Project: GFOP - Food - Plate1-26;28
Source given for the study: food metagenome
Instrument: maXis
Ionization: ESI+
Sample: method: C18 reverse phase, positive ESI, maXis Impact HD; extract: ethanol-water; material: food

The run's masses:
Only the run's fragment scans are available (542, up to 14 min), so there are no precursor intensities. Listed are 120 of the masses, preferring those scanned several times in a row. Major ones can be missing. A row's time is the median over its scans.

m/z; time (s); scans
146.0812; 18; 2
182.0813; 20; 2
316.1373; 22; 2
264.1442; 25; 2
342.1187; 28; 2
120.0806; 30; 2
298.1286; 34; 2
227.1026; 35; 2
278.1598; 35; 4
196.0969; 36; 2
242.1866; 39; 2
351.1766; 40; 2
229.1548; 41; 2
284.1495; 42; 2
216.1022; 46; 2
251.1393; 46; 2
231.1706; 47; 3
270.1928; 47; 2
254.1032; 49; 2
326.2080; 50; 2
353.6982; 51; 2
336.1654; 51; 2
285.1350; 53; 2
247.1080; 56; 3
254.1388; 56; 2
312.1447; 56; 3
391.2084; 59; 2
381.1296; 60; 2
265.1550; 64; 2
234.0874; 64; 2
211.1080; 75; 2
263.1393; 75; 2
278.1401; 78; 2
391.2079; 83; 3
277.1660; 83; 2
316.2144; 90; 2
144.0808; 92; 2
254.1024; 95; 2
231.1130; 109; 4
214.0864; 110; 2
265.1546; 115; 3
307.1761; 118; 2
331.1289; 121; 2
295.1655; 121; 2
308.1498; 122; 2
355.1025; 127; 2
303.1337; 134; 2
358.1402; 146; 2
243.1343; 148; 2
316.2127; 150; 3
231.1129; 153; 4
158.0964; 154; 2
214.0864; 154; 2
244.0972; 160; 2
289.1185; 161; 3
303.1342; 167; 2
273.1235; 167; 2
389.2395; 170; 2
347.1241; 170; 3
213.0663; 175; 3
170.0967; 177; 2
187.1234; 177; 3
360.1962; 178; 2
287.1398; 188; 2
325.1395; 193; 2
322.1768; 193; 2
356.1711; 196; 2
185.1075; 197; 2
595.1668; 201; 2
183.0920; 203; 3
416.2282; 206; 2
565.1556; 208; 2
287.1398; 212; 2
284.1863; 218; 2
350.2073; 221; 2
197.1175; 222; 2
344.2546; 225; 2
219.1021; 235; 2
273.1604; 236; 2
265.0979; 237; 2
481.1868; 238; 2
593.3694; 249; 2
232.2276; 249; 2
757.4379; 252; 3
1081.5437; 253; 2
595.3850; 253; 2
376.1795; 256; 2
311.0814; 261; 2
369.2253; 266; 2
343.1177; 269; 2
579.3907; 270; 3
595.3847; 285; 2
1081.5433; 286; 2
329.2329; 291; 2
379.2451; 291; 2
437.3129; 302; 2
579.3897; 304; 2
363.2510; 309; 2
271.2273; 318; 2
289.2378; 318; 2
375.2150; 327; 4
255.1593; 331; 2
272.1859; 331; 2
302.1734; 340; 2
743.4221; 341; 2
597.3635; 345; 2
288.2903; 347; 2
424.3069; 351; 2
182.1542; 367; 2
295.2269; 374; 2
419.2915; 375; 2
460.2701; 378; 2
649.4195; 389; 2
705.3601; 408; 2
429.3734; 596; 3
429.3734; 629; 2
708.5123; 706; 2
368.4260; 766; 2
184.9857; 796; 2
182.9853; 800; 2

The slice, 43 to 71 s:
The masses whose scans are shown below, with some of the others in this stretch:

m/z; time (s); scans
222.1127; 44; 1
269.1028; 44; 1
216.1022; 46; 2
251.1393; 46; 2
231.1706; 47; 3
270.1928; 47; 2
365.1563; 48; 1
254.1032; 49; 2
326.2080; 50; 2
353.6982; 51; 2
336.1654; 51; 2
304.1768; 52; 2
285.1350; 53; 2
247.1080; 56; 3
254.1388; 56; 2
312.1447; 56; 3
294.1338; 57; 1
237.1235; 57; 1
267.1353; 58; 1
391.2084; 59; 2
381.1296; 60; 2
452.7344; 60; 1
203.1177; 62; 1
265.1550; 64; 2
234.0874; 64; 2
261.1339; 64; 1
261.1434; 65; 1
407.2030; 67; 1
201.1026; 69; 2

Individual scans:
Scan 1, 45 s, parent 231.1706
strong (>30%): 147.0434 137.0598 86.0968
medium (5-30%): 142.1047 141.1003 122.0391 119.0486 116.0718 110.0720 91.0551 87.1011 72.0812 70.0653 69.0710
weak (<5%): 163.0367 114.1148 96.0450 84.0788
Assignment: Likely formula C11H22N2O3 ([M+H]+, ion C11H23N2O3+). Likely class: Carboxylic acids and derivatives.
Structure candidates for C11H22N2O3 [M+H]+, most likely first: H-Ile-Val-OH, CCC(C)C(N)C(=O)NC(C(=O)O)C(C)C (0.08); Leucylvaline, CC(C)CC(N)C(=O)NC(C(=O)O)C(C)C (0.07); other (0.85)
Peak formulas, by exact mass: 119.0486: C8H7O+; 96.0450: C5H6NO+; 91.0551: C7H7+; 86.0968: C5H12N+; 72.0812: C4H10N+; 70.0653: C4H8N+

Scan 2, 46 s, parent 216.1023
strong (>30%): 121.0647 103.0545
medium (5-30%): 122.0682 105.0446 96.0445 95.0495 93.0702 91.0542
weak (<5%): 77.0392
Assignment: Likely formula C13H13NO2 ([M+H]+, ion C13H14NO2+).
Peak formulas, by exact mass: 121.0647: C8H9O+ loss of C5H5NO; 103.0545: C8H7+; 96.0445: C5H6NO+; 95.0495: C6H7O+; 93.0702: C7H9+; 91.0542: C7H7+

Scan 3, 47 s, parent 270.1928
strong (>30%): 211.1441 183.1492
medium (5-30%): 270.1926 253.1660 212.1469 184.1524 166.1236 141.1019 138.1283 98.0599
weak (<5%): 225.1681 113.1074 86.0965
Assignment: Likely formula C12H23N5O2 ([M+H]+, ion C12H24N5O2+). Likely class: Carboxylic acids and derivatives.
Structure candidates for C12H23N5O2 [M+H]+, most likely first: cyclo(L-Leu-Arg), CC(C)CC1NC(=O)C(CCCNC(=N)N)NC1=O (0.44); CCC(C)C1NC(=O)C(CCCNC(=N)N)NC1=O (in silico) (0.07); other (0.49)
Peak formulas, by exact mass: 270.1926: C12H24N5O2+ (precursor); 253.1660: C12H21N4O2+ loss of NH3; 211.1441: C11H19N2O2+ loss of CH5N3; 183.1492: C10H19N2O+ loss of C2H5N3O; 166.1236: C10H16NO+; 141.1019: C7H13N2O+; 138.1283: C9H16N+; 98.0599: C5H8NO+

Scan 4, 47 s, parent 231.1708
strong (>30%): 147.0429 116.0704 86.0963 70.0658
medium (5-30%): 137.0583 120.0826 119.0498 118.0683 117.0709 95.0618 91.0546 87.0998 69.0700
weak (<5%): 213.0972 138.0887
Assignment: Tentatively H-Ile-Val-OH, CCC(C)C(N)C(=O)NC(C(=O)O)C(C)C or a related isomer (C11H22N2O3, [M+H]+). Likely class: Carboxylic acids and derivatives.
Structure candidates for C11H22N2O3 [M+H]+, most likely first: H-Ile-Val-OH, CCC(C)C(N)C(=O)NC(C(=O)O)C(C)C (0.11); Leucylvaline, CC(C)CC(N)C(=O)NC(C(=O)O)C(C)C (0.09); other (0.80)
Peak formulas, by exact mass: 119.0498: C8H7O+; 116.0704: C5H10NO2+; 91.0546: C7H7+; 86.0963: C5H12N+; 70.0658: C4H8N+; 69.0700: C5H9+

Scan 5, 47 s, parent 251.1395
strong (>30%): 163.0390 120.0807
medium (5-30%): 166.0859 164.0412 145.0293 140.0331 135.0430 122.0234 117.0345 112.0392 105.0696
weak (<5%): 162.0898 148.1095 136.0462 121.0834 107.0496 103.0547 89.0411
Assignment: Tentatively Caffeoyl putrescin, NCCCCNC(=O)C=Cc1ccc(O)c(O)c1 (C13H18N2O3, [M+H]+).
Structure candidates for C13H18N2O3 [M+H]+, most likely first: Caffeoyl putrescin, NCCCCNC(=O)C=Cc1ccc(O)c(O)c1 (0.57); 4,4-diamino-1-(3,4-dihydroxyphenyl)hept-1-en-3-one, CCCC(N)(N)C(=O)C=Cc1ccc(O)c(O)c1 (0.04); 6,6-diamino-1-(3,4-dihydroxyphenyl)-4-methylhex-1-en-3-one, CC(CC(N)N)C(=O)C=Cc1ccc(O)c(O)c1 (0.03); other (0.36)
Peak formulas, by exact mass: 166.0859: C9H12NO2+ loss of C4H7NO; 163.0390: C9H7O3+ loss of C4H12N2; 122.0234: C6H4NO2+; 120.0807: C8H10N+; 117.0345: C8H5O+; 112.0392: C5H6NO2+; 105.0696: C8H9+

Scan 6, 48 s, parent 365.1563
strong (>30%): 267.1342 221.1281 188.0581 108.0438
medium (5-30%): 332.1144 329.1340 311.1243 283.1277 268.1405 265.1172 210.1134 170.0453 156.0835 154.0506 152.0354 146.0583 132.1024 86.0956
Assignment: Losses from the precursor: 2 H2O to 329.1340, 3 H2O to 311.1243. Low-mass fragments fit 154.0506 C7H8NO3+, 132.1024 C6H14NO2+.

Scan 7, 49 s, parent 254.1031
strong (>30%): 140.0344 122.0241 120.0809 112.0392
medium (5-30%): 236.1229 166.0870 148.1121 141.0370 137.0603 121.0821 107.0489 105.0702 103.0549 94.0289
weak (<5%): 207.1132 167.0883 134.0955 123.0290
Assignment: Likely formula C12H15NO5 ([M+H]+, ion C12H16NO5+).
Peak formulas, by exact mass: 166.0870: C9H12NO2+ loss of C3H4O3; 148.1121: C10H14N+; 140.0344: C6H6NO3+; 122.0241: C6H4NO2+; 120.0809: C8H10N+; 112.0392: C5H6NO2+; 107.0489: C7H7O+; 105.0702: C8H9+; 103.0549: C8H7+; 94.0289: C5H4NO+

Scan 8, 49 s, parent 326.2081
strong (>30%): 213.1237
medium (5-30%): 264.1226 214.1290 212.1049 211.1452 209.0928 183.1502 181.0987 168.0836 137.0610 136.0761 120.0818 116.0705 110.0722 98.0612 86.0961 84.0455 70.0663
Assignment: Likely formula C16H27N3O4 ([M+H]+, ion C16H28N3O4+). Likely class: Polypeptides.
Structure candidates for C16H27N3O4 [M+H]+, most likely first: Ile-Pro-Pro, CCC(C)C(N)C(=O)N1CCCC1C(=O)N1CCCC1C(=O)O (0.19); Leu-Pro-Pro, CC(C)CC(N)C(=O)N1CCCC1C(=O)N1CCCC1C(=O)O (0.13); other (0.68)
Peak formulas, by exact mass: 213.1237: C10H17N2O3+; 211.1452: C11H19N2O2+; 209.0928: C10H13N2O3+; 183.1502: C10H19N2O+; 136.0761: C8H10NO+; 120.0818: C8H10N+; 116.0705: C5H10NO2+; 110.0722: C5H8N3+; 86.0961: C5H12N+

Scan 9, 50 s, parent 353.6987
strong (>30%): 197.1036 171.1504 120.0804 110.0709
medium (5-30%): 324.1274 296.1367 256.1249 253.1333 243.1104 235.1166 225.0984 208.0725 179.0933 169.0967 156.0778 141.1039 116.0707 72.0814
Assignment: Low-mass fragments fit 120.0804 C8H10N+, 116.0707 C5H10NO2+, 110.0709 C5H8N3+, 72.0814 C4H10N+. Commonly read as 120.0804 (phenylalanine immonium), 110.0709 (histidine immonium), though other structures fit.

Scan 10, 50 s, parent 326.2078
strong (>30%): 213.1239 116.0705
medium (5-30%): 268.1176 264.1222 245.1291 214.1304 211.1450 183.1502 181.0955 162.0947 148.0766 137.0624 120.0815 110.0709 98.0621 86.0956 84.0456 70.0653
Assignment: Tentatively Ile-Pro-Pro, CCC(C)C(N)C(=O)N1CCCC1C(=O)N1CCCC1C(=O)O or a related isomer (C16H27N3O4, [M+H]+). Likely class: Polypeptides.
Structure candidates for C16H27N3O4 [M+H]+, most likely first: Ile-Pro-Pro, CCC(C)C(N)C(=O)N1CCCC1C(=O)N1CCCC1C(=O)O (0.33); Leu-Pro-Pro, CC(C)CC(N)C(=O)N1CCCC1C(=O)N1CCCC1C(=O)O (0.30); other (0.37)
Peak formulas, by exact mass: 245.1291: C14H17N2O2+; 213.1239: C10H17N2O3+; 211.1450: C11H19N2O2+; 183.1502: C10H19N2O+; 148.0766: C9H10NO+; 120.0815: C8H10N+; 116.0705: C5H10NO2+; 110.0709: C5H8N3+; 86.0956: C5H12N+; 70.0653: C4H8N+

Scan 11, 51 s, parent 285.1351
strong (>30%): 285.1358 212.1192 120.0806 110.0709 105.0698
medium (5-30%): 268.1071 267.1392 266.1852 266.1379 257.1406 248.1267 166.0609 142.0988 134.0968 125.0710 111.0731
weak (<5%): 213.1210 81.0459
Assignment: The ion is C15H17N4O2+. Likely class: Carboxylic acids and derivatives.
Structure candidates, most likely first: CYCLO(-HIS-PHE), O=C1NC(Cc2cnc[nH]2)C(=O)NC1Cc1ccccc1 as [M+H]+ (0.49); Phe-his, NC(Cc1ccccc1)C(=O)NC(Cc1cnc[nH]1)C(=O)O as [M+H-H2O]+ (0.14); other (0.37)
Peak formulas, by exact mass: 285.1358: C15H17N4O2+ (precursor); 257.1406: C14H17N4O+ loss of CO; 212.1192: C13H14N3+ loss of C2H3NO2; 166.0609: C7H8N3O2+; 134.0968: C9H12N+; 125.0710: C6H9N2O+; 120.0806: C8H10N+; 110.0709: C5H8N3+; 105.0698: C8H9+

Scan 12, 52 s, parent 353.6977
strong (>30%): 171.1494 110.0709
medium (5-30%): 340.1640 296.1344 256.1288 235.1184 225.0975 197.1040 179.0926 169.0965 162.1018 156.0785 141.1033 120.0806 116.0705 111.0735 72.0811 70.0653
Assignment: Low-mass fragments fit 120.0806 C8H10N+, 116.0705 C5H10NO2+, 110.0709 C5H8N3+, 72.0811 C4H10N+, 70.0653 C4H8N+. Commonly read as 110.0709 (histidine immonium), though other structures fit.

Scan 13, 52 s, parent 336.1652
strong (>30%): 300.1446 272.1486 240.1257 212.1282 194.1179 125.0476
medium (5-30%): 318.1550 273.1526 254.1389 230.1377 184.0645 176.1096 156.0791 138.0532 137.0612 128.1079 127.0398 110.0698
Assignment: Likely formula C14H25NO8 ([M+H]+, ion C14H26NO8+). Likely class: Carboxylic acids and derivatives.
Peak formulas, by exact mass: 318.1550: C14H24NO7+ loss of H2O; 300.1446: C14H22NO6+ loss of 2 H2O; 272.1486: C13H22NO5+ loss of CH2O2 + H2O; 254.1389: C13H20NO4+; 212.1282: C11H18NO3+; 194.1179: C11H16NO2+; 128.1079: C7H14NO+; 127.0398: C6H7O3+; 125.0476: C6H7NO2+•

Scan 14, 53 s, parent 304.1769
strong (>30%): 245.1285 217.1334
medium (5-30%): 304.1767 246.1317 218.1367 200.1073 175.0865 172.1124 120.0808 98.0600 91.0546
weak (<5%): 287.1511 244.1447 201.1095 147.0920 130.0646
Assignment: [M+H]+ of C15H21N5O2; probably N=C(N)NCCCC1NC(=O)C(Cc2ccccc2)NC1=O or a near isomer.
Peak formulas, by exact mass: 304.1767: C15H22N5O2+ (precursor); 287.1511: C15H19N4O2+ loss of NH3; 245.1285: C14H17N2O2+ loss of CH5N3; 217.1334: C13H17N2O+ loss of C2H5N3O; 200.1073: C13H14NO+; 175.0865: C10H11N2O+; 172.1124: C12H14N+; 120.0808: C8H10N+; 98.0600: C5H8NO+; 91.0546: C7H7+

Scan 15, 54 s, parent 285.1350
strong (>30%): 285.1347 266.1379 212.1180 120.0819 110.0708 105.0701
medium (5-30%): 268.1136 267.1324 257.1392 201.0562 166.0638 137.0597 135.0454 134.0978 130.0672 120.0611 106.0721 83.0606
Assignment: Likely formula C15H16N4O2 ([M+H]+, ion C15H17N4O2+).
Structure candidates for C15H16N4O2 [M+H]+, most likely first: CYCLO(-HIS-PHE), O=C1NC(Cc2cnc[nH]2)C(=O)NC1Cc1ccccc1 (0.21); other (0.79)
Peak formulas, by exact mass: 285.1347: C15H17N4O2+ (precursor); 257.1392: C14H17N4O+ loss of CO; 212.1180: C13H14N3+ loss of C2H3NO2; 110.0708: C5H8N3+; 105.0701: C8H9+; 83.0606: C4H7N2+

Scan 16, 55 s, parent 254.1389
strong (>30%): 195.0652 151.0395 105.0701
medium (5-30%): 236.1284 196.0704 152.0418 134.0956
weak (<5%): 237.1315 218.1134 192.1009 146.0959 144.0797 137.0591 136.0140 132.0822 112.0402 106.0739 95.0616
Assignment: Likely formula C13H20NO4 ([M]+, ion C13H20NO4+). Likely class: Benzene and substituted derivatives.
Structure candidates for C13H20NO4 [M]+, most likely first: 2-(4-hydroxy-3-methoxybenzoyl)oxyethyl-trimethylazanium, COc1cc(C(=O)OCC[N+](C)(C)C)ccc1O (in silico) (0.19); other (0.81)
Peak formulas, by exact mass: 236.1284: C13H18NO3+ loss of H2O; 195.0652: C10H11O4+ loss of C3H9N; 151.0395: C8H7O3+; 134.0956: C9H12N+; 105.0701: C8H9+

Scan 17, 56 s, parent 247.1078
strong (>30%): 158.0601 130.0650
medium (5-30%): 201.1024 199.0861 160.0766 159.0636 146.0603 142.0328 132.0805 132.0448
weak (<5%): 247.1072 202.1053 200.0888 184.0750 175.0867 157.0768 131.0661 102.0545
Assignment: The ion is C13H15N2O3+. Likely class: Carboxylic acids and derivatives.
Peak formulas, by exact mass: 247.1072: C13H15N2O3+ (precursor); 201.1024: C12H13N2O+ loss of CH2O2; 199.0861: C12H11N2O+ loss of CH4O2; 184.0750: C12H10NO+ loss of CH5NO2; 160.0766: C10H10NO+ loss of C3H5NO2; 158.0601: C10H8NO+ loss of C3H7NO2; 157.0768: C10H9N2+ loss of C3H6O3; 146.0603: C9H8NO+; 132.0805: C9H10N+; 132.0448: C8H6NO+; 130.0650: C9H8N+

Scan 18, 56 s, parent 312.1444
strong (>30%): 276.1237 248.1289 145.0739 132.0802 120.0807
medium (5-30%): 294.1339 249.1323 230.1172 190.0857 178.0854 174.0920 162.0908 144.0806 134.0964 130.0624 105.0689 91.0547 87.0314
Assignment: Likely formula C15H21NO6 ([M+H]+, ion C15H22NO6+).
Structure candidates for C15H21NO6 [M+H]+, most likely first: CC1OC(O)(CNC(Cc2ccccc2)C(=O)O)C(O)C1O (in silico) (0.13); other (0.87)
Peak formulas, by exact mass: 294.1339: C15H20NO5+ loss of H2O; 276.1237: C15H18NO4+ loss of 2 H2O; 248.1289: C14H18NO3+ loss of CH2O2 + H2O; 230.1172: C14H16NO2+; 190.0857: C11H12NO2+; 178.0854: C10H12NO2+; 174.0920: C11H12NO+; 162.0908: C10H12NO+; 144.0806: C10H10N+; 134.0964: C9H12N+; 132.0802: C9H10N+; 120.0807: C8H10N+; 91.0547: C7H7+

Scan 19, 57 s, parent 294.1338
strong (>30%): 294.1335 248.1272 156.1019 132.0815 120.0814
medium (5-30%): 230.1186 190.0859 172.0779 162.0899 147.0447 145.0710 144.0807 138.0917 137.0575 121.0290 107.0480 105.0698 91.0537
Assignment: Comes out with scan 18, and together they fit one molecule, C15H21NO6, as [M+H]+ there and [M+H-H2O]+ here. That would make the ion C15H20NO5+.
Structure candidates for C15H19NO5 [M+H]+, most likely first: CN1C2CC(OC(=O)c3cccc(O)c3)CC1C(O)C2O (in silico) (0.10); CN1C2CC(OC(=O)c3ccc(O)cc3)CC1C(O)C2O (in silico) (0.05); other (0.85)
Peak formulas, by exact mass: 294.1335: C15H20NO5+ (precursor); 230.1186: C14H16NO2+ loss of CH2O2 + H2O; 190.0859: C11H12NO2+; 156.1019: C8H14NO2+; 147.0447: C9H7O2+; 144.0807: C10H10N+; 138.0917: C8H12NO+; 132.0815: C9H10N+; 121.0290: C7H5O2+; 120.0814: C8H10N+; 105.0698: C8H9+; 91.0537: C7H7+

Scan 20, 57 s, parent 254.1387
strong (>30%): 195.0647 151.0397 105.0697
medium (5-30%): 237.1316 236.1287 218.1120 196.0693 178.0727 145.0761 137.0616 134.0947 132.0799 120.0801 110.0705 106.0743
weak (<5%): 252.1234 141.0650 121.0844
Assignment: Likely formula C13H20NO4 ([M]+, ion C13H20NO4+). Likely class: Benzene and substituted derivatives.
Structure candidates for C13H20NO4 [M]+, most likely first: 2-(4-hydroxy-3-methoxybenzoyl)oxyethyl-trimethylazanium, COc1cc(C(=O)OCC[N+](C)(C)C)ccc1O (in silico) (0.19); other (0.81)
Peak formulas, by exact mass: 236.1287: C13H18NO3+ loss of H2O; 195.0647: C10H11O4+ loss of C3H9N; 151.0397: C8H7O3+; 132.0799: C9H10N+; 120.0801: C8H10N+; 105.0697: C8H9+

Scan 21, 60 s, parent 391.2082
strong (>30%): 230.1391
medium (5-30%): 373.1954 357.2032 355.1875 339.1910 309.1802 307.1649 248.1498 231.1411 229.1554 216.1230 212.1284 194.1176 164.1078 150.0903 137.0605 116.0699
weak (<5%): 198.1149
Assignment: Likely formula C17H30N2O8 ([M+H]+, ion C17H31N2O8+). Likely class: Carboxylic acids and derivatives.
Structure candidates for C17H30N2O8 [M+H]+, most likely first: CC(C)CC(NCC(=O)C(O)C(O)C(O)CO)C(=O)N1CCCC1C(=O)O (in silico) (0.17); CCC(C)C(NCC(=O)C(O)C(O)C(O)CO)C(=O)N1CCCC1C(=O)O (in silico) (0.03); other (0.80)
Peak formulas, by exact mass: 355.1875: C17H27N2O6+ loss of 2 H2O; 309.1802: C16H25N2O4+; 307.1649: C16H23N2O4+; 248.1498: C11H22NO5+; 230.1391: C11H20NO4+; 229.1554: C11H21N2O3+; 216.1230: C10H18NO4+; 212.1284: C11H18NO3+; 194.1176: C11H16NO2+; 164.1078: C10H14NO+; 116.0699: C5H10NO2+

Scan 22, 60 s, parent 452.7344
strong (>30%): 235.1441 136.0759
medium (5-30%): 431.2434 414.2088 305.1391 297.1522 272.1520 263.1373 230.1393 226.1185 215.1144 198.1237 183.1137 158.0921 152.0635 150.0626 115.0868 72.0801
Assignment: Low-mass fragments fit 158.0921 C6H12N3O2+, 136.0759 C8H10NO+, 115.0868 C5H11N2O+. Commonly read as 136.0759 (tyrosine immonium), though other structures fit.

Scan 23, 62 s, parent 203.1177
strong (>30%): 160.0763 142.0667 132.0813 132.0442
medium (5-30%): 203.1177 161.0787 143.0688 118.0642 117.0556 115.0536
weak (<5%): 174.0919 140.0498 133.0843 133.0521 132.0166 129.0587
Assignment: Likely formula C12H14N2O ([M+H]+, ion C12H15N2O+).
Structure candidates for C12H14N2O [M+H]+, most likely first: 2'-methylspiro[1H-indole-3,3'-pyrrolidine]-2-one, CC1NCCC12C(=O)Nc1ccccc12 (0.49); Coerulescine, CN1CCC2(C1)C(=O)Nc1ccccc12 (0.06); other (0.45)
Peak formulas, by exact mass: 203.1177: C12H15N2O+ (precursor); 160.0763: C10H10NO+ loss of C2H5N; 140.0498: C10H6N+; 132.0813: C9H10N+ loss of C3H5NO; 132.0442: C8H6NO+ loss of C4H9N; 115.0536: C9H7+ loss of C3H8N2O

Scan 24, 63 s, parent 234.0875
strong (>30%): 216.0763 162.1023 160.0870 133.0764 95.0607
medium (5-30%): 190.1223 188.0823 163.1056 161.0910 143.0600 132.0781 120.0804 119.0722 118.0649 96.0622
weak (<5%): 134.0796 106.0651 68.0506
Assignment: Likely formula C11H11N3O3 ([M+H]+, ion C11H12N3O3+).
Peak formulas, by exact mass: 216.0763: C11H10N3O2+ loss of H2O; 188.0823: C10H10N3O+ loss of CH2O2; 162.1023: C9H12N3+ loss of C2O3; 160.0870: C9H10N3+ loss of C2H2O3; 143.0600: C9H7N2+ loss of C2H5NO3; 133.0764: C8H9N2+; 120.0804: C8H10N+; 119.0722: C8H9N+•; 118.0649: C8H8N+; 106.0651: C7H8N+; 95.0607: C5H7N2+

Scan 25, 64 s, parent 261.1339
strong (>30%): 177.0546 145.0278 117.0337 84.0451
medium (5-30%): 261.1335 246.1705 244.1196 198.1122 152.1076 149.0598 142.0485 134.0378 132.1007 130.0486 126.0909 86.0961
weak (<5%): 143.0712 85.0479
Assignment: Low-mass fragments fit 152.1076 C9H14NO+, 86.0961 C5H12N+, 84.0451 C4H6NO+. Commonly read as 86.0961 (leucine or isoleucine immonium), 84.0451 (glutamate or glutamine fragment), though other structures fit.

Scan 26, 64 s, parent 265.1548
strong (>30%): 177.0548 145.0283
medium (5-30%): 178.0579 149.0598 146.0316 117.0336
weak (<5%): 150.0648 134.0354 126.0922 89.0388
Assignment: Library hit: Feruloylputrescine; C14H20N2O3; [M+H]+; COc1cc(C=CC(=O)NCCCCN)ccc1O. Belongs to Cinnamic acids and derivatives.
Peak formulas, by exact mass: 177.0548: C10H9O3+ feruloyl acylium; 149.0598: C9H9O2+ (piece *C=Cc1ccc(O)c(OC)c1); 145.0283: C9H5O2+; 117.0336: C8H5O+; 89.0388: C7H5+

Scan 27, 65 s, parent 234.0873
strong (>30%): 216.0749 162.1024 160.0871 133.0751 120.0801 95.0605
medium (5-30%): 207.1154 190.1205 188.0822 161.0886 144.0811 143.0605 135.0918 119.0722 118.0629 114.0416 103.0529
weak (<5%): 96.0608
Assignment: Likely formula C11H11N3O3 ([M+H]+, ion C11H12N3O3+).
Peak formulas, by exact mass: 188.0822: C10H10N3O+ loss of CH2O2; 162.1024: C9H12N3+ loss of C2O3; 160.0871: C9H10N3+ loss of C2H2O3; 144.0811: C10H10N+ loss of CH2N2O3; 143.0605: C9H7N2+ loss of C2H5NO3; 135.0918: C8H11N2+ loss of C3HNO3; 120.0801: C8H10N+; 119.0722: C8H9N+•; 95.0605: C5H7N2+

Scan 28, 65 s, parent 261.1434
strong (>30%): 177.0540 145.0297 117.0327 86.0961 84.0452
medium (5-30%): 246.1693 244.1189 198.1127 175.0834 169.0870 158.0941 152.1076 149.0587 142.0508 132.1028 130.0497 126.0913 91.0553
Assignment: Low-mass fragments fit 152.1076 C9H14NO+, 130.0497 C5H8NO3+, 126.0913 C7H12NO+, 86.0961 C5H12N+. Commonly read as 86.0961 (leucine or isoleucine immonium), though other structures fit.

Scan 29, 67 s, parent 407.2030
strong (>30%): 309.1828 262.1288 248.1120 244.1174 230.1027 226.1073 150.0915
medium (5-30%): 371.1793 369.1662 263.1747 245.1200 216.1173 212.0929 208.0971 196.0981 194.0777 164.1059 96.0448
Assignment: Likely formula C17H30N2O9 ([M+H]+, ion C17H31N2O9+). Likely class: Carboxylic acids and derivatives.
Peak formulas, by exact mass: 263.1747: C15H23N2O2+; 262.1288: C11H20NO6+; 244.1174: C11H18NO5+; 230.1027: C10H16NO5+; 226.1073: C11H16NO4+; 208.0971: C11H14NO3+; 150.0915: C9H12NO+; 96.0448: C5H6NO+

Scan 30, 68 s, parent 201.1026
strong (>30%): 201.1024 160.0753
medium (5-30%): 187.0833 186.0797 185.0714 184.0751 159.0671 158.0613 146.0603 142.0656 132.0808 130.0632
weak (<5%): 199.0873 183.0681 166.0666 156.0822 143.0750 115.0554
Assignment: [M+H]+, C12H12N2O, c12[nH]c3cc(O)ccc3c1CCN=C2C, Harmalol [level 2] Could also be CC1=c2[nH]c3c(c2CCN1)C=CC(=O)C=3. Belongs to Alkaloids and derivatives / Harmala alkaloids.
Peak formulas, by exact mass: 201.1024: C12H13N2O+ (precursor); 186.0797: C11H10N2O+•; 185.0714: C11H9N2O+ loss of CH4; 184.0751: C12H10NO+ loss of NH3; 160.0753: C10H10NO+ loss of C2H3N; 159.0671: C10H9NO+•; 146.0603: C9H8NO+ loss of C3H5N; 142.0656: C10H8N+ loss of C2H5NO; 132.0808: C9H10N+ loss of C3H3NO

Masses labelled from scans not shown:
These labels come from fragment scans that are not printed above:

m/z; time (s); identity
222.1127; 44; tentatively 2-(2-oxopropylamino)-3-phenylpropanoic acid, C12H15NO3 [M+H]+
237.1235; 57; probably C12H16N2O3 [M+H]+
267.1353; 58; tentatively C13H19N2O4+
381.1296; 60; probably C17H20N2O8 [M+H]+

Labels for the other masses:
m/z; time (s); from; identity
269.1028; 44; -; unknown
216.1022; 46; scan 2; probably C13H13NO2 [M+H]+
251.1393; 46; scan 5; tentatively Caffeoyl putrescin, C13H18N2O3 [M+H]+
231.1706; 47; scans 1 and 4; tentatively H-Ile-Val-OH or an isomer, C11H22N2O3 [M+H]+
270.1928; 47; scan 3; probably C12H23N5O2 [M+H]+
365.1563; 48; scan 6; unknown
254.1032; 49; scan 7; probably C12H15NO5 [M+H]+
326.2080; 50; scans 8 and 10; tentatively Ile-Pro-Pro or an isomer, C16H27N3O4 [M+H]+
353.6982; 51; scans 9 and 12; unknown
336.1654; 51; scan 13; probably C14H25NO8 [M+H]+
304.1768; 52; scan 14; likely N=C(N)NCCCC1NC(=O)C(Cc2ccccc2)NC1=O or an isomer, C15H21N5O2 [M+H]+
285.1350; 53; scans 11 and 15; probably C15H16N4O2 [M+H]+
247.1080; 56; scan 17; C13H15N2O3+
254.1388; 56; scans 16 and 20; probably C13H20NO4 [M]+
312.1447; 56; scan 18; probably C15H21NO6 [M+H]+
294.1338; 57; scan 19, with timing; probably [M+H-H2O]+ of the molecule that gives 312.1447 (C15H21NO6)
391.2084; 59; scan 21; probably C17H30N2O8 [M+H]+
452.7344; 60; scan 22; unknown
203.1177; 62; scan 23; probably C12H14N2O [M+H]+
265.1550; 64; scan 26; putatively Feruloylputrescine, C14H20N2O3 [M+H]+
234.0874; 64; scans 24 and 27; probably C11H11N3O3 [M+H]+
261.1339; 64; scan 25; unknown
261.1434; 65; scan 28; unknown
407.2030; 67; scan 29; probably C17H30N2O9 [M+H]+
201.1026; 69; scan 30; putatively Harmalol or an isomer, C12H12N2O [M+H]+

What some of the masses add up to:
- At 56 s, 2 masses probably come from one molecule, C15H21NO6: 312.1447 [M+H]+ and 294.1338 [M+H-H2O]+.